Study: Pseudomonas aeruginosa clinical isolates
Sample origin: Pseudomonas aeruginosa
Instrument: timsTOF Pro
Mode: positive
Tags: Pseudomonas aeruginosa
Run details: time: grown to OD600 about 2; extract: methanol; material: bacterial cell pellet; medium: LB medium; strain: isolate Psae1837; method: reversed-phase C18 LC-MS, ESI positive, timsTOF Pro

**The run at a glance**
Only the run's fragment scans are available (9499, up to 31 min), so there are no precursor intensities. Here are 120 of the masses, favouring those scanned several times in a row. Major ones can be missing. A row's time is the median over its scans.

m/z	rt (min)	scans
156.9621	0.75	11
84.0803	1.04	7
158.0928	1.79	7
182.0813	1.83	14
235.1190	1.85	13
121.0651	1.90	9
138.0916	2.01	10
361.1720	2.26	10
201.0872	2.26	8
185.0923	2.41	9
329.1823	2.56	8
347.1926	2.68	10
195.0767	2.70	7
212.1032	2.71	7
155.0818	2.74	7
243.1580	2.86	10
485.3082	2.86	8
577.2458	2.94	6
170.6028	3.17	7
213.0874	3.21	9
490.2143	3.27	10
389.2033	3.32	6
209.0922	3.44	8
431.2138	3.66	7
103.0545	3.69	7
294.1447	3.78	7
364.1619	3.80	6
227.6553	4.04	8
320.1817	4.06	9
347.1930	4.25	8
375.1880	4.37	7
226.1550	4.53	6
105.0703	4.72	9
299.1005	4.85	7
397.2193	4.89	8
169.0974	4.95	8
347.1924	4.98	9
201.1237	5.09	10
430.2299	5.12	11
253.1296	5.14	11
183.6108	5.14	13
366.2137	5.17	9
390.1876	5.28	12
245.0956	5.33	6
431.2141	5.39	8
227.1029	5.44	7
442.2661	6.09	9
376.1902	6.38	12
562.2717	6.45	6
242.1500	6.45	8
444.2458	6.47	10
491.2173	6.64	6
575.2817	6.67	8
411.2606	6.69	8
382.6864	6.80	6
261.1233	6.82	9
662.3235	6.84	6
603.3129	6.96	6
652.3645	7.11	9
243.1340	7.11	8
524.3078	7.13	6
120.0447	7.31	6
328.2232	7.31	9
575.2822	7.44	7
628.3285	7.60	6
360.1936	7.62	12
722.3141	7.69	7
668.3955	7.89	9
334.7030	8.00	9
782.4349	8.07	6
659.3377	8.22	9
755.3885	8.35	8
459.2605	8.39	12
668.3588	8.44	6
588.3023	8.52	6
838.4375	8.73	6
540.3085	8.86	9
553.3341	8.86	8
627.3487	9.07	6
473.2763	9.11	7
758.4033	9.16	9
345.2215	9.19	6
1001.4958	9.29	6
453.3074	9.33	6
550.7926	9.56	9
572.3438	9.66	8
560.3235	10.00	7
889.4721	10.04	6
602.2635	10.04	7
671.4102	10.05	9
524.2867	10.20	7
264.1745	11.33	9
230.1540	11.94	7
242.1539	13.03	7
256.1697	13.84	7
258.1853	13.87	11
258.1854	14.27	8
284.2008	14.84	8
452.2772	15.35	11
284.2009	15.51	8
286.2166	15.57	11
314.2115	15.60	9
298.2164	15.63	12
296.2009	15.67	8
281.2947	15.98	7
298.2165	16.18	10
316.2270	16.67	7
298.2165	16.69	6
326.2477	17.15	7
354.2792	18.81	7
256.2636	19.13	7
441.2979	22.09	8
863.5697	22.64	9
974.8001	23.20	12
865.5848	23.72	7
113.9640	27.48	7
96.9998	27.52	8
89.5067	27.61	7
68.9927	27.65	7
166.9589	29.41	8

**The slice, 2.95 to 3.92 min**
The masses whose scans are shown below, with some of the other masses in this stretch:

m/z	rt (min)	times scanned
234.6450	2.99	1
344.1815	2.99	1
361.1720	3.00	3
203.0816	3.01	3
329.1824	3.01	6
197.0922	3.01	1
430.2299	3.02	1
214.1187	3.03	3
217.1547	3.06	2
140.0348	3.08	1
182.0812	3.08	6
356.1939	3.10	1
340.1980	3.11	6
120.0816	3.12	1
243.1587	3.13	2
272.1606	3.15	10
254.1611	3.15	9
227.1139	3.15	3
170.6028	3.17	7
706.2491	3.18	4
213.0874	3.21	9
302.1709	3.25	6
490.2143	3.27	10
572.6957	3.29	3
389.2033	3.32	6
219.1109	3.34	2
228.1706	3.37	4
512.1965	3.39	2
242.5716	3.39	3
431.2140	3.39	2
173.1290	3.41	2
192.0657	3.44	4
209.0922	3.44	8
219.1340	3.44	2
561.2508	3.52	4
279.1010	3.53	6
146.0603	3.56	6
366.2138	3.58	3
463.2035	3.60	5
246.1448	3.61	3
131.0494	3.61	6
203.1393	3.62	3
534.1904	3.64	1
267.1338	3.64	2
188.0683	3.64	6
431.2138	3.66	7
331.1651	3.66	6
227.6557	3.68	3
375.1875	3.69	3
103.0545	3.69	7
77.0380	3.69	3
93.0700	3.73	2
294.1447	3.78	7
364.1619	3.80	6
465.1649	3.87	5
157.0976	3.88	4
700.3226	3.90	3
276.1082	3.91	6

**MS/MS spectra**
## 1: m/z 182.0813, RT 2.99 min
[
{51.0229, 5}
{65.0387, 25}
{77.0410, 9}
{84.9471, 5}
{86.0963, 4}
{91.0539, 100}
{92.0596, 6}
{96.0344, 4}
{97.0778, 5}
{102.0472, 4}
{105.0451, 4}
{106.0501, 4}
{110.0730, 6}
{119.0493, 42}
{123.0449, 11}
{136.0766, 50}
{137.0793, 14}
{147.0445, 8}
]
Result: Formula C9H11NO3, ion [M+H]+. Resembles Tyrosine (c1(CC(N)C(=O)O)ccc(O)cc1) but not peak for peak; possibly an isomer. The spectrum does not separate it from 3-Hydroxyphenylalanine (NC(Cc1cccc(O)c1)C(=O)O).
Peak formulas, by exact mass:
  51.0229 C4H3+
  65.0387 C5H5+
  91.0539 C7H7+ (C2H5NO3 lost)
  119.0493 C8H7O+ (CH5NO2 lost)
  123.0449 C7H7O2+ (C2H5NO lost)
  136.0766 C8H10NO+ (CH2O2 lost)
  147.0445 C9H7O2+ (H2O + NH3 lost)

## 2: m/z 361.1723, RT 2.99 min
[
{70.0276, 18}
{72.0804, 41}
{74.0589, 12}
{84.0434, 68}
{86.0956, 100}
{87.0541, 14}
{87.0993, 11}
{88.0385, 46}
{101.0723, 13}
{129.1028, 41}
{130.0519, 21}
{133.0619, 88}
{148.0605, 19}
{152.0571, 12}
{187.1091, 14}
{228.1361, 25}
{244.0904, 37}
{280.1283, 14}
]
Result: Ion C14H25N4O7+, likely [M+H]+ of C14H24N4O7; structure open.
Peak formulas, by exact mass:
  72.0804 C4H10N+
  86.0956 C5H12N+
  129.1028 C6H13N2O+
  130.0519 C8H6N2+•
  133.0619 C4H9N2O3+
  148.0605 C5H10NO4+

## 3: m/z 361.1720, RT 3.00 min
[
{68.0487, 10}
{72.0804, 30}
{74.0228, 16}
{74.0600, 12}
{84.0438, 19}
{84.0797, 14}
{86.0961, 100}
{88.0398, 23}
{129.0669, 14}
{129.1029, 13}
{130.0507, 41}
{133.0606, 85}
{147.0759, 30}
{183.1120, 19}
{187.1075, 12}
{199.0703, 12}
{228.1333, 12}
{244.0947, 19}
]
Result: Ion C14H25N4O7+, likely [M+H]+ of C14H24N4O7; structure open.
Peak formulas, by exact mass:
  68.0487 C4H6N+
  72.0804 C4H10N+
  74.0600 C3H8NO+
  84.0438 C4H6NO+
  86.0961 C5H12N+
  88.0398 C3H6NO2+
  129.0669 C5H9N2O2+
  129.1029 C6H13N2O+
  130.0507 C5H8NO3+
  133.0606 C4H9N2O3+
  147.0759 C5H11N2O3+
  187.1075 C8H15N2O3+
  244.0947 C11H16O6+•

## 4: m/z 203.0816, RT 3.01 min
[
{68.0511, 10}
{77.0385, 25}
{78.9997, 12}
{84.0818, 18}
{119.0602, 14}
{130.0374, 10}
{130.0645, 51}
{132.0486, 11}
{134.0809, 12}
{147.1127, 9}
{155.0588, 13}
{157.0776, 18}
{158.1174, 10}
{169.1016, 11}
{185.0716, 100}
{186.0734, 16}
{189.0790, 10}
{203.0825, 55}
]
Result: Ion C11H11N2O2+, likely [M+H]+ of C11H10N2O2; structure open.
Peak formulas, by exact mass:
  77.0385 C6H5+
  119.0602 C7H7N2+ (C4H4O2 lost)
  130.0645 C9H8N+ (C2H3NO2 lost)
  185.0716 C11H9N2O+ (H2O lost)
  203.0825 precursor
Chance of each structure for C11H10N2O2 [M+H]+:
  Vasicinone, O=c1c2ccccc2nc2n1CCC2O 25%
  4H-imidazo[2,1-c][1,4]benzoxazin-2-ylmethanol, OCc1cn2c(n1)COc1ccccc1-2 3%
  none of these 72%

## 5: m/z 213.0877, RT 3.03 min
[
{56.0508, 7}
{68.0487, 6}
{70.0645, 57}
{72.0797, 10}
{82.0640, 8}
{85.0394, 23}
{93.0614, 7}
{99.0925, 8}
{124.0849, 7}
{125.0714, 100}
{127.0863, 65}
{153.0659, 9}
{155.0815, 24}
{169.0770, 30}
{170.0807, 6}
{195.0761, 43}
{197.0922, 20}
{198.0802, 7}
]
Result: Ion C9H13N2O4+, likely [M+H]+ of C9H12N2O4; structure open.
Peak formulas, by exact mass:
  68.0487 C4H6N+
  70.0645 C4H8N+
  85.0394 C3H5N2O+
  99.0925 C5H11N2+
  125.0714 C6H9N2O+ (C3H4O3 lost)
  127.0863 C6H11N2O+ (C3H2O3 lost)
  153.0659 C7H9N2O2+ (C2H4O2 lost)
  155.0815 C7H11N2O2+ (C2H2O2 lost)
  195.0761 C9H11N2O3+ (H2O lost)
Chance of each structure for C9H12N2O4 [M+H]+:
  O=C(O)CC1NC(=O)C2CCCN2C1=O 49%
  2-(1-cyclobutyl-2,5-dioxoimidazolidin-4-yl)acetic acid, O=C(O)CC1NC(=O)N(C2CCC2)C1=O 3%
  none of these 48%

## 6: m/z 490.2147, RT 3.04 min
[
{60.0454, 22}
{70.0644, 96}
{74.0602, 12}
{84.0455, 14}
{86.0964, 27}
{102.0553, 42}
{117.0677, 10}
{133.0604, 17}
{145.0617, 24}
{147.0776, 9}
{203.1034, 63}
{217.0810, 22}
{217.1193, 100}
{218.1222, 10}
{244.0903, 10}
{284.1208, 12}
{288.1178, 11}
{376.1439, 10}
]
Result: Ion C19H32N5O10+, likely [M+H]+ of C19H31N5O10; structure open. Likely class: Polypeptides.
Peak formulas, by exact mass:
  60.0454 C2H6NO+
  70.0644 C4H8N+
  74.0602 C3H8NO+
  84.0455 C4H6NO+
  86.0964 C5H12N+
  102.0553 C4H8NO2+
  133.0604 C4H9N2O3+
  145.0617 C5H9N2O3+
  147.0776 C5H11N2O3+
  203.1034 C8H15N2O4+
  217.0810 C6H11N5O4+•
  217.1193 C9H17N2O4+
  284.1208 C7H18N5O7+

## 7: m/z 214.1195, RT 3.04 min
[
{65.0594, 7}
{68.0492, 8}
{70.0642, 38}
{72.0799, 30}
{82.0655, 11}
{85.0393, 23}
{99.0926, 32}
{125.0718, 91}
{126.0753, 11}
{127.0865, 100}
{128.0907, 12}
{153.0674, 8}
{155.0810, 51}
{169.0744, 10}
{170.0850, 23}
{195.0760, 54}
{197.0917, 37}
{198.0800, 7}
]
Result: Ion formula C9H16N3O3+; adduct and structure open.
Peak formulas, by exact mass:
  68.0492 C4H6N+
  72.0799 C4H10N+
  82.0655 C5H8N+
  85.0393 C3H5N2O+
  99.0926 C5H11N2+
  125.0718 C6H9N2O+ (C3H7NO2 lost)
  127.0865 C6H11N2O+ (C3H5NO2 lost)
  155.0810 C7H11N2O2+ (C2H5NO lost)
  169.0744 C8H11NO3+•
  197.0917 C9H13N2O3+ (NH3 lost)
Chance of each structure for C9H15N3O3 [M+H]+:
  2-[(2S,5S)-3,6-dioxo-5-propan-2-ylpiperazin-2-yl]acetamide, CC(C)C1NC(=O)C(CC(N)=O)NC1=O (in silico) 16%
  3-amino-4-[(2S)-2-formylpyrrolidin-1-yl]-4-oxobutanamide, NC(=O)CC(N)C(=O)N1CCCC1C=O 11%
  none of these 73%

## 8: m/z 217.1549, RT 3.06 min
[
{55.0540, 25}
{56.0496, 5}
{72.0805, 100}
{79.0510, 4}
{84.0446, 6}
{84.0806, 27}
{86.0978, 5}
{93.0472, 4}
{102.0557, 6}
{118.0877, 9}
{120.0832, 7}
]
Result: Level 3: related to the [M+H]+ ion of Gly-Val, CC(C)C(NC(=O)CN)C(=O)O, with +C3H6 (+42.0470 Da). Ion C10H21N2O3+, neutral C10H20N2O3. The link is tentative.
Peak formulas, by exact mass:
  55.0540 C4H7+
  56.0496 C3H6N+
  72.0805 C4H10N+
  84.0806 C5H10N+

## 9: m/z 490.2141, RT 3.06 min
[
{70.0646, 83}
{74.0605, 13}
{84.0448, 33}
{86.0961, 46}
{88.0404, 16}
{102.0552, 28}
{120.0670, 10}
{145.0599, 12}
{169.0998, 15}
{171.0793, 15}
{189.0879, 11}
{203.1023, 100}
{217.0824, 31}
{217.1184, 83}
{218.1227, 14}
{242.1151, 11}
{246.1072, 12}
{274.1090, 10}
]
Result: Ion C19H32N5O10+, likely [M+H]+ of C19H31N5O10; structure open.
Peak formulas, by exact mass:
  70.0646 C4H8N+
  74.0605 C3H8NO+
  84.0448 C4H6NO+
  86.0961 C5H12N+
  88.0404 C3H6NO2+
  102.0552 C4H8NO2+
  171.0793 C10H9N3+•
  189.0879 C7H13N2O4+
  203.1023 C8H15N2O4+
  217.0824 C8H13N2O5+
  217.1184 C9H17N2O4+
  242.1151 C12H18O5+•

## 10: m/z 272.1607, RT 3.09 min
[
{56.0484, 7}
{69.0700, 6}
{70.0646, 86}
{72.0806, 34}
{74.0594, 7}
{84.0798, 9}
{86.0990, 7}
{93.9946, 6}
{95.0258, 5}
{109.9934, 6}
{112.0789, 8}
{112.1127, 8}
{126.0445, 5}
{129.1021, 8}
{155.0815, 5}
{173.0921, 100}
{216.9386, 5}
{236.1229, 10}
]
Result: Ion C12H22N3O4+, likely [M+H]+ of C12H21N3O4; structure open. Likely class: Carboxylic acids and derivatives.
Peak formulas, by exact mass:
  69.0700 C5H9+
  70.0646 C4H8N+
  72.0806 C4H10N+
  74.0594 C3H8NO+
  112.1127 C7H14N+
  129.1021 C6H13N2O+
  155.0815 C7H11N2O2+
  173.0921 C7H13N2O3+ (C5H9NO lost)
Chance of each structure for C12H21N3O4 [M+H]+:
  Val-Pro-Gly, CC(C)C(N)C(=O)N1CCCC1C(=O)NCC(=O)O 46%
  none of these 54%

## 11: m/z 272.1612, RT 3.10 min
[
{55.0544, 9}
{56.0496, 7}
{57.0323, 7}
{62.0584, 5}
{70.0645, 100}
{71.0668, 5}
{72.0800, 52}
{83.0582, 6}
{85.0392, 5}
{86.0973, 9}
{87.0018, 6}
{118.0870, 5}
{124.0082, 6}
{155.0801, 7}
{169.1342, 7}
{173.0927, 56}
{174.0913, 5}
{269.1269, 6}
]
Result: Ion C12H22N3O4+, likely [M+H]+ of C12H21N3O4; structure open.
Peak formulas, by exact mass:
  55.0544 C4H7+
  56.0496 C3H6N+
  70.0645 C4H8N+
  72.0800 C4H10N+
  85.0392 C3H5N2O+
  86.0973 C5H12N+
  118.0870 C5H12NO2+
  169.1342 C9H17N2O+
  173.0927 C7H13N2O3+ (C5H9NO lost)
  174.0913 C11H12NO+
Chance of each structure for C12H21N3O4 [M+H]+:
  Val-Pro-Gly, CC(C)C(N)C(=O)N1CCCC1C(=O)NCC(=O)O 46%
  none of these 54%

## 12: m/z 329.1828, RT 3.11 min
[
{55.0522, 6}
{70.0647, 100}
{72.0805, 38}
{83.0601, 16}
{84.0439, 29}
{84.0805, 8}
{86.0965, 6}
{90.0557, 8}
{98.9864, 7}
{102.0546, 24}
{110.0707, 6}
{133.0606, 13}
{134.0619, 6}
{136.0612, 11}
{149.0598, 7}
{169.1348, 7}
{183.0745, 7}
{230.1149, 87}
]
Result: Ion C14H25N4O5+, likely [M+H]+ of C14H24N4O5; structure open.
Peak formulas, by exact mass:
  70.0647 C4H8N+
  72.0805 C4H10N+
  83.0601 C4H7N2+
  84.0439 C4H6NO+
  84.0805 C5H10N+
  86.0965 C5H12N+
  90.0557 C3H8NO2+
  102.0546 C4H8NO2+
  110.0707 C5H8N3+
  133.0606 C4H9N2O3+
  136.0612 C4H10NO4+
  149.0598 C9H9O2+
  169.1348 C9H17N2O+
Chance of each structure for C14H24N4O5 [M+H]+:
  Val-Pro-Asn, CC(C)C(N)C(=O)N1CCCC1C(=O)NC(CC(N)=O)C(=O)O 59%
  none of these 41%

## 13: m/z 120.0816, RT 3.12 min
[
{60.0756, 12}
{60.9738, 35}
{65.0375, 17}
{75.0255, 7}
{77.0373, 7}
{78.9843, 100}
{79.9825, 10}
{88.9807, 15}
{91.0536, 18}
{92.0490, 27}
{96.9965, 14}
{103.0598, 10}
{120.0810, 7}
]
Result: Fragments with one fitting formula: 92.0490 C6H6N+, 91.0536 C7H7+. Possible markers: 91.0536 (benzyl or tropylium).

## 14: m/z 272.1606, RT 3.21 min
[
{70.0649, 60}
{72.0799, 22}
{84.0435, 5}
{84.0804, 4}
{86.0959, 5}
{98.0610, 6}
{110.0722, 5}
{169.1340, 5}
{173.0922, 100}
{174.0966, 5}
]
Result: Level 3: related to the [M+H]+ ion of Valylproline, CC(C)C(N)C(=O)N1CCCC1C(=O)O, with +C2H3NO (+57.0215 Da). That gives C12H21N3O4 ([M+H]+). Treat the relationship as a lead only.
Peak formulas, by exact mass:
  70.0649 C4H8N+
  84.0804 C5H10N+
  86.0959 C5H12N+
  173.0922 C7H13N2O3+ (C5H9NO lost)

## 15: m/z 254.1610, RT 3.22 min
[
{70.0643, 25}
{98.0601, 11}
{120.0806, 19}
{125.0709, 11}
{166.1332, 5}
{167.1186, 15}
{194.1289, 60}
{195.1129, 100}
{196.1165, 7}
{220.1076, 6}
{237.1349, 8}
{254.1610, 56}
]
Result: Ion formula C11H20N5O2+; adduct and structure open.
Peak formulas, by exact mass:
  70.0643 C4H8N+
  98.0601 C5H8NO+
  120.0806 C8H10N+
  125.0709 C6H9N2O+
  166.1332 C9H16N3+ (C2H4N2O2 lost)
  167.1186 C9H15N2O+ (C2H5N3O lost)
  194.1289 C10H16N3O+ (CH4N2O lost)
  195.1129 C10H15N2O2+ (CH5N3 lost)
  237.1349 C11H17N4O2+ (NH3 lost)
  254.1610 precursor

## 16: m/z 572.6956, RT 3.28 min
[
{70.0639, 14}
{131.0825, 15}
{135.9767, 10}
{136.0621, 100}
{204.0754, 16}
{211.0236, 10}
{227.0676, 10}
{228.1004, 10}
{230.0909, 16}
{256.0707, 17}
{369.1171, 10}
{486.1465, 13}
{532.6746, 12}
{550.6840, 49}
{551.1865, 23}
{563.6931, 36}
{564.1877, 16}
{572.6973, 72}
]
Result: Fragments with one fitting formula: 136.0621 C5H6N5+. Possible markers: 136.0621 (protonated adenine).

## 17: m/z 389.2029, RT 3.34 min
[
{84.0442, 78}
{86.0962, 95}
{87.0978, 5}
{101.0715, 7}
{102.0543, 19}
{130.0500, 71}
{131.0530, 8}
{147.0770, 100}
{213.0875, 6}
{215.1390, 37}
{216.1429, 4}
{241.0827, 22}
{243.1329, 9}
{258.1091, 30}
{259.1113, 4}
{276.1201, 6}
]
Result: Ion C16H29N4O7+, likely [M+H]+ of C16H28N4O7; structure open.
Peak formulas, by exact mass:
  84.0442 C4H6NO+
  86.0962 C5H12N+
  101.0715 C4H9N2O+
  102.0543 C4H8NO2+
  130.0500 C5H8NO3+
  147.0770 C5H11N2O3+
  213.0875 C9H13N2O4+
  215.1390 C10H19N2O3+
  241.0827 C10H13N2O5+
  258.1091 C10H16N3O5+
  276.1201 C10H18N3O6+
Chance of each structure for C16H28N4O7 [M+H]+:
  Leu-Glu-Gln, CC(C)CC(N)C(=O)NC(CCC(=O)O)C(=O)NC(CCC(N)=O)C(=O)O 9%
  Ile-Glu-Gln, CCC(C)C(N)C(=O)NC(CCC(=O)O)C(=O)NC(CCC(N)=O)C(=O)O 6%
  none of these 85%

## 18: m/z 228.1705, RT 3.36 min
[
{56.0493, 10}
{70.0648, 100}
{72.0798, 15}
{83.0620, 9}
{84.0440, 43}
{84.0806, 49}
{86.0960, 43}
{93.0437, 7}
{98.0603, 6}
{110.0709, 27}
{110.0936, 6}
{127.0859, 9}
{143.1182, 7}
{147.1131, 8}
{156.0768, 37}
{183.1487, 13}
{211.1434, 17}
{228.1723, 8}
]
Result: Tentative composition C11H22N3O2+.
Peak formulas, by exact mass:
  56.0493 C3H6N+
  70.0648 C4H8N+
  84.0440 C4H6NO+
  84.0806 C5H10N+
  86.0960 C5H12N+
  98.0603 C5H8NO+
  110.0709 C5H8N3+
  127.0859 C6H11N2O+
  143.1182 C7H15N2O+ (C4H7NO lost)
  147.1131 C6H15N2O2+ (C5H7N lost)
  156.0768 C6H10N3O2+ (C5H12 lost)
  183.1487 C10H19N2O+ (CH3NO lost)
  228.1723 precursor

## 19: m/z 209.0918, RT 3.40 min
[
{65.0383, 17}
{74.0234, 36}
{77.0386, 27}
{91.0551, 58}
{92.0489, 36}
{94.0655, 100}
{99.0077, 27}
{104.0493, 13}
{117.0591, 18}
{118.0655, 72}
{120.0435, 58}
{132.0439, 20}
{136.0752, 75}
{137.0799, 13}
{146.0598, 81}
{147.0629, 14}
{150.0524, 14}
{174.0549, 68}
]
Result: Level 3: C10H12N2O3 | [M+H]+ | Kynurenine or isomer | Nc1ccccc1C(=O)CC(N)C(=O)O.
Peak formulas, by exact mass:
  65.0383 C5H5+
  74.0234 C2H4NO2+
  77.0386 C6H5+
  91.0551 C7H7+
  92.0489 C6H6N+
  94.0655 C6H8N+
  99.0077 C4H3O3+
  104.0493 C7H6N+
  118.0655 C8H8N+ (C2H5NO3 lost)
  132.0439 C8H6NO+ (C2H7NO2 lost)
  136.0752 C8H10NO+ (C2H3NO2 lost)
  146.0598 C9H8NO+ (CH5NO2 lost)
  174.0549 C10H8NO2+ (H2O + NH3 lost)

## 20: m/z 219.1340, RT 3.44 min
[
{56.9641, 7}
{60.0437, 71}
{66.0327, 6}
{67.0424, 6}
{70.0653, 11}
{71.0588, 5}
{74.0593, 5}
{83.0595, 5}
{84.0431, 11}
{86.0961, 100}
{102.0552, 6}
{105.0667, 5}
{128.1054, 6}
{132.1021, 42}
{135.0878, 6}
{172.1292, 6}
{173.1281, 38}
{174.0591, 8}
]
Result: Ion C9H19N2O4+, likely [M+H]+ of C9H18N2O4; structure open.
Peak formulas, by exact mass:
  60.0437 C2H6NO+
  70.0653 C4H8N+
  74.0593 C3H8NO+
  86.0961 C5H12N+
  102.0552 C4H8NO2+
  105.0667 C3H9N2O2+
  132.1021 C6H14NO2+ (C3H5NO2 lost)
  173.1281 C8H17N2O2+ (CH2O2 lost)

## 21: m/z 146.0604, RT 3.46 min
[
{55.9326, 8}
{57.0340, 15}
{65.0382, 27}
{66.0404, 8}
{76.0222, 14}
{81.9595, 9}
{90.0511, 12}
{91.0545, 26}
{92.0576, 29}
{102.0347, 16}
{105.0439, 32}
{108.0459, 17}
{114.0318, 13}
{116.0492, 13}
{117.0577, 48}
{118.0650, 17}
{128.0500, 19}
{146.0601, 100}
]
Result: Ion formula C9H8NO+; adduct and structure open. May be an in-source fragment.
Peak formulas, by exact mass:
  57.0340 C3H5O+ (C6H3N lost)
  65.0382 C5H5+ (C4H3NO lost)
  91.0545 C7H7+ (C2HNO lost)
  102.0347 C7H4N+ (C2H4O lost)
  116.0492 C8H6N+ (CH2O lost)
  117.0577 C8H7N+•
  118.0650 C8H8N+ (CO lost)
  128.0500 C9H6N+ (H2O lost)
  146.0601 precursor

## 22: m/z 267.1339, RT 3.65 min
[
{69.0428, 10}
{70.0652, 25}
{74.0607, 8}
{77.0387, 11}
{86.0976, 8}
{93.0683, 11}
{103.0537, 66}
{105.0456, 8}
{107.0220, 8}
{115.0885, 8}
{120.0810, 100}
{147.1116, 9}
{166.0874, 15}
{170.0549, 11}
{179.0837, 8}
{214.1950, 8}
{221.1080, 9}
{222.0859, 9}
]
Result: Ion C13H19N2O4+, likely [M+H]+ of C13H18N2O4; structure open.
Peak formulas, by exact mass:
  70.0652 C4H8N+
  74.0607 C3H8NO+
  77.0387 C6H5+
  103.0537 C8H7+
  105.0456 C6H5N2+
  120.0810 C8H10N+
  166.0874 C9H12NO2+

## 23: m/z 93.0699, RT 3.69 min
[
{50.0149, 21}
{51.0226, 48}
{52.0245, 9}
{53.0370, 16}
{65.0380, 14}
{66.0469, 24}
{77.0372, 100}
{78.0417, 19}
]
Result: Ion formula C7H9+; adduct and structure open. This scan alone may not settle the call.

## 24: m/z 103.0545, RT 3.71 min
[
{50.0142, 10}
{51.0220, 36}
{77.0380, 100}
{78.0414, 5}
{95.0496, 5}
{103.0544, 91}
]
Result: Ion formula C8H7+; adduct and structure open. This scan alone may not settle the call.
Peak formulas, by exact mass:
  50.0142 C4H2+•
  77.0380 C6H5+ (C2H2 lost)
  103.0544 precursor

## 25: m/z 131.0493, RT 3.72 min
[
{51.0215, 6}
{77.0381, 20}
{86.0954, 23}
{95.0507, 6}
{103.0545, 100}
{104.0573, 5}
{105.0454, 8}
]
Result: Precursor loses CO to 103.0545. Fragments with one fitting formula: 103.0545 C8H7+, 77.0381 C6H5+.

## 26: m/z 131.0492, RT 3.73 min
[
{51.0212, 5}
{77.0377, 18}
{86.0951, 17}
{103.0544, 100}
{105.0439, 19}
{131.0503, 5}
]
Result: Precursor loses CO to 103.0544. Fragments with one fitting formula: 103.0544 C8H7+.

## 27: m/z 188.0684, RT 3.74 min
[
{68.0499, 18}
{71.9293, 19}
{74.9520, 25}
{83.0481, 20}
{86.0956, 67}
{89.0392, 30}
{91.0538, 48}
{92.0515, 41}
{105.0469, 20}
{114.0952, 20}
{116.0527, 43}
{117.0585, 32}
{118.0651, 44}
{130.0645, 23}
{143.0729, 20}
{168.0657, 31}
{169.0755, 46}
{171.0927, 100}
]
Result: Tentative composition C9H11NNaO2+. This scan alone may not settle the call.

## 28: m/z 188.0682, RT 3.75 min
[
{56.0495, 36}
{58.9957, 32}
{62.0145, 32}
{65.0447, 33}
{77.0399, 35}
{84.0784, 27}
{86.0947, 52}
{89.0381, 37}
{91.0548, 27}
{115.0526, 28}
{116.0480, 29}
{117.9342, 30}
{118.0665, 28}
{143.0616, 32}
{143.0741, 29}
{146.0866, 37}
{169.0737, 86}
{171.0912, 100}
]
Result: Tentative composition C9H11NNaO2+. This scan alone may not settle the call.

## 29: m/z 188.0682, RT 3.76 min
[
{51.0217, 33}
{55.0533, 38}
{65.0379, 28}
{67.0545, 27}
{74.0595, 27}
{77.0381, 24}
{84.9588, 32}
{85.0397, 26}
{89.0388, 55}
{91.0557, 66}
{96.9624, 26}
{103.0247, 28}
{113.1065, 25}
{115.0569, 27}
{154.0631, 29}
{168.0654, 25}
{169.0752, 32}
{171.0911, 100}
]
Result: Tentative composition C9H11NNaO2+. This scan alone may not settle the call.

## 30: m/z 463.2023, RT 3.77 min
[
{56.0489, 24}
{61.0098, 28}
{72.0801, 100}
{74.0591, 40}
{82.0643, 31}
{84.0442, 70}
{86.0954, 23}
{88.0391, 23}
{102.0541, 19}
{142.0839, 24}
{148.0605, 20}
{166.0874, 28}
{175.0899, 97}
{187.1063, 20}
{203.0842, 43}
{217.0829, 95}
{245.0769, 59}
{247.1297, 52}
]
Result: Ion C18H31N4O10+, likely [M+H]+ of C18H30N4O10; structure open. Likely class: Polypeptides.
Peak formulas, by exact mass:
  56.0489 C3H6N+
  72.0801 C4H10N+
  82.0643 C5H8N+
  84.0442 C4H6NO+
  88.0391 C3H6NO2+
  148.0605 C5H10NO4+
  166.0874 C9H12NO2+
  217.0829 C8H13N2O5+
  245.0769 C9H13N2O6+
  247.1297 C10H19N2O5+

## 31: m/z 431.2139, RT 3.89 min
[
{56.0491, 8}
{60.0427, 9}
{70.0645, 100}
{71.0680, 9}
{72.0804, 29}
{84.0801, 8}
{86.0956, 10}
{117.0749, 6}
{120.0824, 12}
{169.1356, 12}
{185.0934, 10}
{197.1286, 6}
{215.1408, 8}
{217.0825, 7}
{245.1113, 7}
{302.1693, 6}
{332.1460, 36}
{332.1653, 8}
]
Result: Ion C18H31N4O8+, likely [M+H]+ of C18H30N4O8; structure open. This scan alone may not settle the call.
Peak formulas, by exact mass:
  56.0491 C3H6N+
  70.0645 C4H8N+
  72.0804 C4H10N+
  84.0801 C5H10N+
  86.0956 C5H12N+
  197.1286 C10H17N2O2+
  217.0825 C8H13N2O5+
  332.1460 C13H22N3O7+ (C5H9NO lost)
Chance of each structure for C18H30N4O8 [M+H]+:
  CC(C)C(N)C(=O)N1CCCC1C(=O)NC(CO)C(=O)NC(CCC(=O)O)C(=O)O (in silico) 18%
  none of these 82%

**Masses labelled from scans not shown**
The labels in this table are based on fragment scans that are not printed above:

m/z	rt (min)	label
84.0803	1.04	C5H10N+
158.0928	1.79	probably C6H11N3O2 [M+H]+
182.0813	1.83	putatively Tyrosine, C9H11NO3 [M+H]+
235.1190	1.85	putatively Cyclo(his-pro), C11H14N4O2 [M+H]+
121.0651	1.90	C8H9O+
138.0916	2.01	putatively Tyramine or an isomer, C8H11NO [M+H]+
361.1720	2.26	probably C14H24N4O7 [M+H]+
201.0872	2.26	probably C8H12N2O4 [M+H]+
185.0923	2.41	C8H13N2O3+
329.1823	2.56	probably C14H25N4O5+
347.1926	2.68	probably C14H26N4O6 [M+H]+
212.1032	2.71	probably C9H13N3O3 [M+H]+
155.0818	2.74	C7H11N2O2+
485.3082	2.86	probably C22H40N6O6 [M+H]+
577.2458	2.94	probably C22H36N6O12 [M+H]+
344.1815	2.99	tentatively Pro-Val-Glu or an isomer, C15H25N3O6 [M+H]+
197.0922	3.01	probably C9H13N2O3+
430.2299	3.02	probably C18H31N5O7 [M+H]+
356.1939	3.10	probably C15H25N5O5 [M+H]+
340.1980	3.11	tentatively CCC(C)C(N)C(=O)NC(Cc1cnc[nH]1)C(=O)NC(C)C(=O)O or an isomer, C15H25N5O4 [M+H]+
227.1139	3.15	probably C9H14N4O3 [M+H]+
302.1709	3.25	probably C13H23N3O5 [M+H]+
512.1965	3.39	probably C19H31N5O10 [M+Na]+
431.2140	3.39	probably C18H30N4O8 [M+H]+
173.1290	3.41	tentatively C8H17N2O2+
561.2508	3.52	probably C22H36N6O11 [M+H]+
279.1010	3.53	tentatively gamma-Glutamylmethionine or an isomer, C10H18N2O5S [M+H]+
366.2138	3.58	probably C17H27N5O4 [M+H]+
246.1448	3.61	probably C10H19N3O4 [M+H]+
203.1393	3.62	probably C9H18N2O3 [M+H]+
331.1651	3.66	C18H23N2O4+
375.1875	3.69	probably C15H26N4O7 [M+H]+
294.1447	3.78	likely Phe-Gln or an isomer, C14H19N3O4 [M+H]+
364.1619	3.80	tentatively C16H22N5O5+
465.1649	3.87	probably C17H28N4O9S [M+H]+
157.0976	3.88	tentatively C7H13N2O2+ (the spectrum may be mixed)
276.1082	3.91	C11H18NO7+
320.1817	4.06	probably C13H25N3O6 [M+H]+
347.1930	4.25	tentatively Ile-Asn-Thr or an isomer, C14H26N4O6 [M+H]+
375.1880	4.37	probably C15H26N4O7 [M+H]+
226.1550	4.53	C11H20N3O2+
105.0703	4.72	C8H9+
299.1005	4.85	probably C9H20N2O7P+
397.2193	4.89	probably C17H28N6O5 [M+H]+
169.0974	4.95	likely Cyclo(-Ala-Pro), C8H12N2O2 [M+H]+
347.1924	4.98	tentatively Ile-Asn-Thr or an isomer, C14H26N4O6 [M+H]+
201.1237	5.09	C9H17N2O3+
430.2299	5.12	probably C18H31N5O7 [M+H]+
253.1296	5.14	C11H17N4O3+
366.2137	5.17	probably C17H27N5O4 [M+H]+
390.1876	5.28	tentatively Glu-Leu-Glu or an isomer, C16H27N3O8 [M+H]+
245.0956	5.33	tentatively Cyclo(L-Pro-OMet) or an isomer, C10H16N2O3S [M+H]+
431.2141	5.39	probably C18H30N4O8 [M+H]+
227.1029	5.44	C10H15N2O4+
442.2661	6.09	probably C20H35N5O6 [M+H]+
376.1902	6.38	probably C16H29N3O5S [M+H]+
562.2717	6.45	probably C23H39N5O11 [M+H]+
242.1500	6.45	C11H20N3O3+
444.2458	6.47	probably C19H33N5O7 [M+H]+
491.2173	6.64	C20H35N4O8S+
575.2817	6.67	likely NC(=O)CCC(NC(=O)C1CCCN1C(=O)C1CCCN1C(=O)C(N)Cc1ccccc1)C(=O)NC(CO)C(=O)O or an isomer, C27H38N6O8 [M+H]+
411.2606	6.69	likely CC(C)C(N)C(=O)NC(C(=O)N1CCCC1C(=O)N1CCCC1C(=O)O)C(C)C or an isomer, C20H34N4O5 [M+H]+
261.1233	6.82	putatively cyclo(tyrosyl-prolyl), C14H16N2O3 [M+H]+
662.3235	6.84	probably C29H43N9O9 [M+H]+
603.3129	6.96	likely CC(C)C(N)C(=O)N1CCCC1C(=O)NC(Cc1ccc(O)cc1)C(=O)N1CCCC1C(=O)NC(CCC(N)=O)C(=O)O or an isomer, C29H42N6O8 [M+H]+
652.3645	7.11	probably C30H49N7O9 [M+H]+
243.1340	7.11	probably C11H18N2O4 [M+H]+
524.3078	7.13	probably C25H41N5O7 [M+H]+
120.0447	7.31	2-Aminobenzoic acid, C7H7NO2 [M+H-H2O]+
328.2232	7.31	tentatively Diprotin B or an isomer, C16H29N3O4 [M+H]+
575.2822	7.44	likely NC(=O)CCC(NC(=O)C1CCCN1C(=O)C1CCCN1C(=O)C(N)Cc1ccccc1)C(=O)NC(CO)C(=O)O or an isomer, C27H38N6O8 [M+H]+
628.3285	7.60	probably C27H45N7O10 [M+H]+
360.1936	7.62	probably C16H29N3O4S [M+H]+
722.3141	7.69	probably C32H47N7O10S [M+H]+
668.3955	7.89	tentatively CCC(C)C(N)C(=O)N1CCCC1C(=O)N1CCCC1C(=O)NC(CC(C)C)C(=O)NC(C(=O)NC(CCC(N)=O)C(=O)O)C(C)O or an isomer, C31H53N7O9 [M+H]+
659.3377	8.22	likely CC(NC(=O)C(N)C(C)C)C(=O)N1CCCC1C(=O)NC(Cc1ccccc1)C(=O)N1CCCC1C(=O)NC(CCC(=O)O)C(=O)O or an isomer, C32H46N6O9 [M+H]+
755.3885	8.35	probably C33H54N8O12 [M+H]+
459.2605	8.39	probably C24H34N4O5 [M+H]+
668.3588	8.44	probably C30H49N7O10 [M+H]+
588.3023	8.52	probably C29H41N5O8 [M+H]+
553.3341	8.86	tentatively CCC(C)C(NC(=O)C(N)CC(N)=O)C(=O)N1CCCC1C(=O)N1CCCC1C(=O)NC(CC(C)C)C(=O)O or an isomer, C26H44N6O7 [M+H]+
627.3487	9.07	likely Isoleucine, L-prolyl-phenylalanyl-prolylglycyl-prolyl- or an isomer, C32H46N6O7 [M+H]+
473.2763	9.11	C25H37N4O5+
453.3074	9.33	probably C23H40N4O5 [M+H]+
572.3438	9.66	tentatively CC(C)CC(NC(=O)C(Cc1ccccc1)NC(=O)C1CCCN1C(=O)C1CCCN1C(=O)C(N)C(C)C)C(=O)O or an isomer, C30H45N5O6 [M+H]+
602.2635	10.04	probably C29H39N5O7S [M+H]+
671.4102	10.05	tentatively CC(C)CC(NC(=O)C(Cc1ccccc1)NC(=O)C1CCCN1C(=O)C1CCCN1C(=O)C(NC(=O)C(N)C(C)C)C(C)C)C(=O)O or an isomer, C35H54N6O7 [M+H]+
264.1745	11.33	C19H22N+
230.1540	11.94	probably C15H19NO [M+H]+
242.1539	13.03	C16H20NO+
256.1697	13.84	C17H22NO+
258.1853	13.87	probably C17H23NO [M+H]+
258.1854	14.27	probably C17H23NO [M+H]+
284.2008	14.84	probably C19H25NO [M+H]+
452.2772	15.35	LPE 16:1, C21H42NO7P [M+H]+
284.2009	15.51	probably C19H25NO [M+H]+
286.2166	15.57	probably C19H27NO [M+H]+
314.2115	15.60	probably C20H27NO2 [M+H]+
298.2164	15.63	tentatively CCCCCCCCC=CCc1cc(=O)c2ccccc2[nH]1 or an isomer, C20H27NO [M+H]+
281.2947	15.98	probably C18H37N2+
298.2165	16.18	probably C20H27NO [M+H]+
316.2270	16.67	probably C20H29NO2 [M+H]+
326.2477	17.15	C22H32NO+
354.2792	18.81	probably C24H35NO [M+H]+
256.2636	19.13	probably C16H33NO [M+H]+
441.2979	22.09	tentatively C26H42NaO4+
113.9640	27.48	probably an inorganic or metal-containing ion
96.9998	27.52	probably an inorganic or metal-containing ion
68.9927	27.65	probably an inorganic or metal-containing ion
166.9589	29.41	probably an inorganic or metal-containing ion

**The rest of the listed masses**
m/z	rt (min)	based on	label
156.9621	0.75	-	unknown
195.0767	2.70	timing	probably [M+H-NH3]+ of the molecule that gives 212.1032 (C9H13N3O3)
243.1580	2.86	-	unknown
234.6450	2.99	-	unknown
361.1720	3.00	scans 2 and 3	probably C14H24N4O7 [M+H]+
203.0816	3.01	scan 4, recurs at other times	probably C11H10N2O2 [M+H]+ (perhaps background, or a peak's tail)
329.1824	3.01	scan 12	probably C14H24N4O5 [M+H]+
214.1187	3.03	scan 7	C9H16N3O3+
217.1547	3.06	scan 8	probably C10H20N2O3 [M+H]+
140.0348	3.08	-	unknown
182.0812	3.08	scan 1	tentatively Tyrosine or an isomer, C9H11NO3 [M+H]+
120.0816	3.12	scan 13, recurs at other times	unknown (perhaps background, or a peak's tail)
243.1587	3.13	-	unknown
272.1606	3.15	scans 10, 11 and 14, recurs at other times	probably C12H21N3O4 [M+H]+ (perhaps background, or a peak's tail)
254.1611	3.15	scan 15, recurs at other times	C11H20N5O2+ (perhaps background, or a peak's tail)
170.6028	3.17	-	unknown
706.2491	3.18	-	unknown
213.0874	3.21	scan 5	probably C9H12N2O4 [M+H]+
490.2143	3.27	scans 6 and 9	probably C19H31N5O10 [M+H]+
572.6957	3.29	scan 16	unknown
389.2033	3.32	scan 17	probably C16H28N4O7 [M+H]+
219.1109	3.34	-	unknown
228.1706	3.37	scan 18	tentatively C11H22N3O2+
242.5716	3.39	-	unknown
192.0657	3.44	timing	probably [M+H-NH3]+ of the molecule that gives 209.0922 (tentatively Kynurenine or an isomer)
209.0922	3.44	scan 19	tentatively Kynurenine or an isomer, C10H12N2O3 [M+H]+
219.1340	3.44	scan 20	probably C9H18N2O4 [M+H]+
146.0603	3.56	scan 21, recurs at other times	C9H8NO+ (perhaps background, or a peak's tail)
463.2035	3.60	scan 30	probably C18H30N4O10 [M+H]+
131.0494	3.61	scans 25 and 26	unknown
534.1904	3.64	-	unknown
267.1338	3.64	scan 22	probably C13H18N2O4 [M+H]+
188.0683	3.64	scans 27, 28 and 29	tentatively C9H11NNaO2+
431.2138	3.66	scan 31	probably C18H30N4O8 [M+H]+
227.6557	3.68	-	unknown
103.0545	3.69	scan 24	probably C8H7+
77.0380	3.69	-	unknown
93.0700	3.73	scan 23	probably C7H9+
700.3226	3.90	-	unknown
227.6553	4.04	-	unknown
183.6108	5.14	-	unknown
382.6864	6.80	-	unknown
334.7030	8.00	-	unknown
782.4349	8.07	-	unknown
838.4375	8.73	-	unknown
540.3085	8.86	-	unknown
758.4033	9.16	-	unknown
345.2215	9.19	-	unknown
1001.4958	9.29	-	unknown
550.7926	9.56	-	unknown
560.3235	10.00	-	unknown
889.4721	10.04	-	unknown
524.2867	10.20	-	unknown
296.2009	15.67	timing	probably [M+H-H2O]+ of the molecule that gives 314.2115 (C20H27NO2)
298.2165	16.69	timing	probably [M+H-H2O]+ of the molecule that gives 316.2270 (C20H29NO2)
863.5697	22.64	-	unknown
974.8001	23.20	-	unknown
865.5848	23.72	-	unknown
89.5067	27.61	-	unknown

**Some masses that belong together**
- At 2.71 min, 2 masses probably come from one molecule, C9H13N3O3: 212.1032 [M+H]+ and 195.0767 [M+H-NH3]+.
- At 3.44 min, 2 masses probably come from one molecule, tentatively Kynurenine or an isomer (C10H12N2O3): 209.0922 [M+H]+ and 192.0657 [M+H-NH3]+.
- At 15.60 min, 2 masses probably come from one molecule, C20H27NO2: 314.2115 [M+H]+ and 296.2009 [M+H-H2O]+.
- At 16.67 min, 2 masses probably come from one molecule, C20H29NO2: 316.2270 [M+H]+ and 298.2165 [M+H-H2O]+.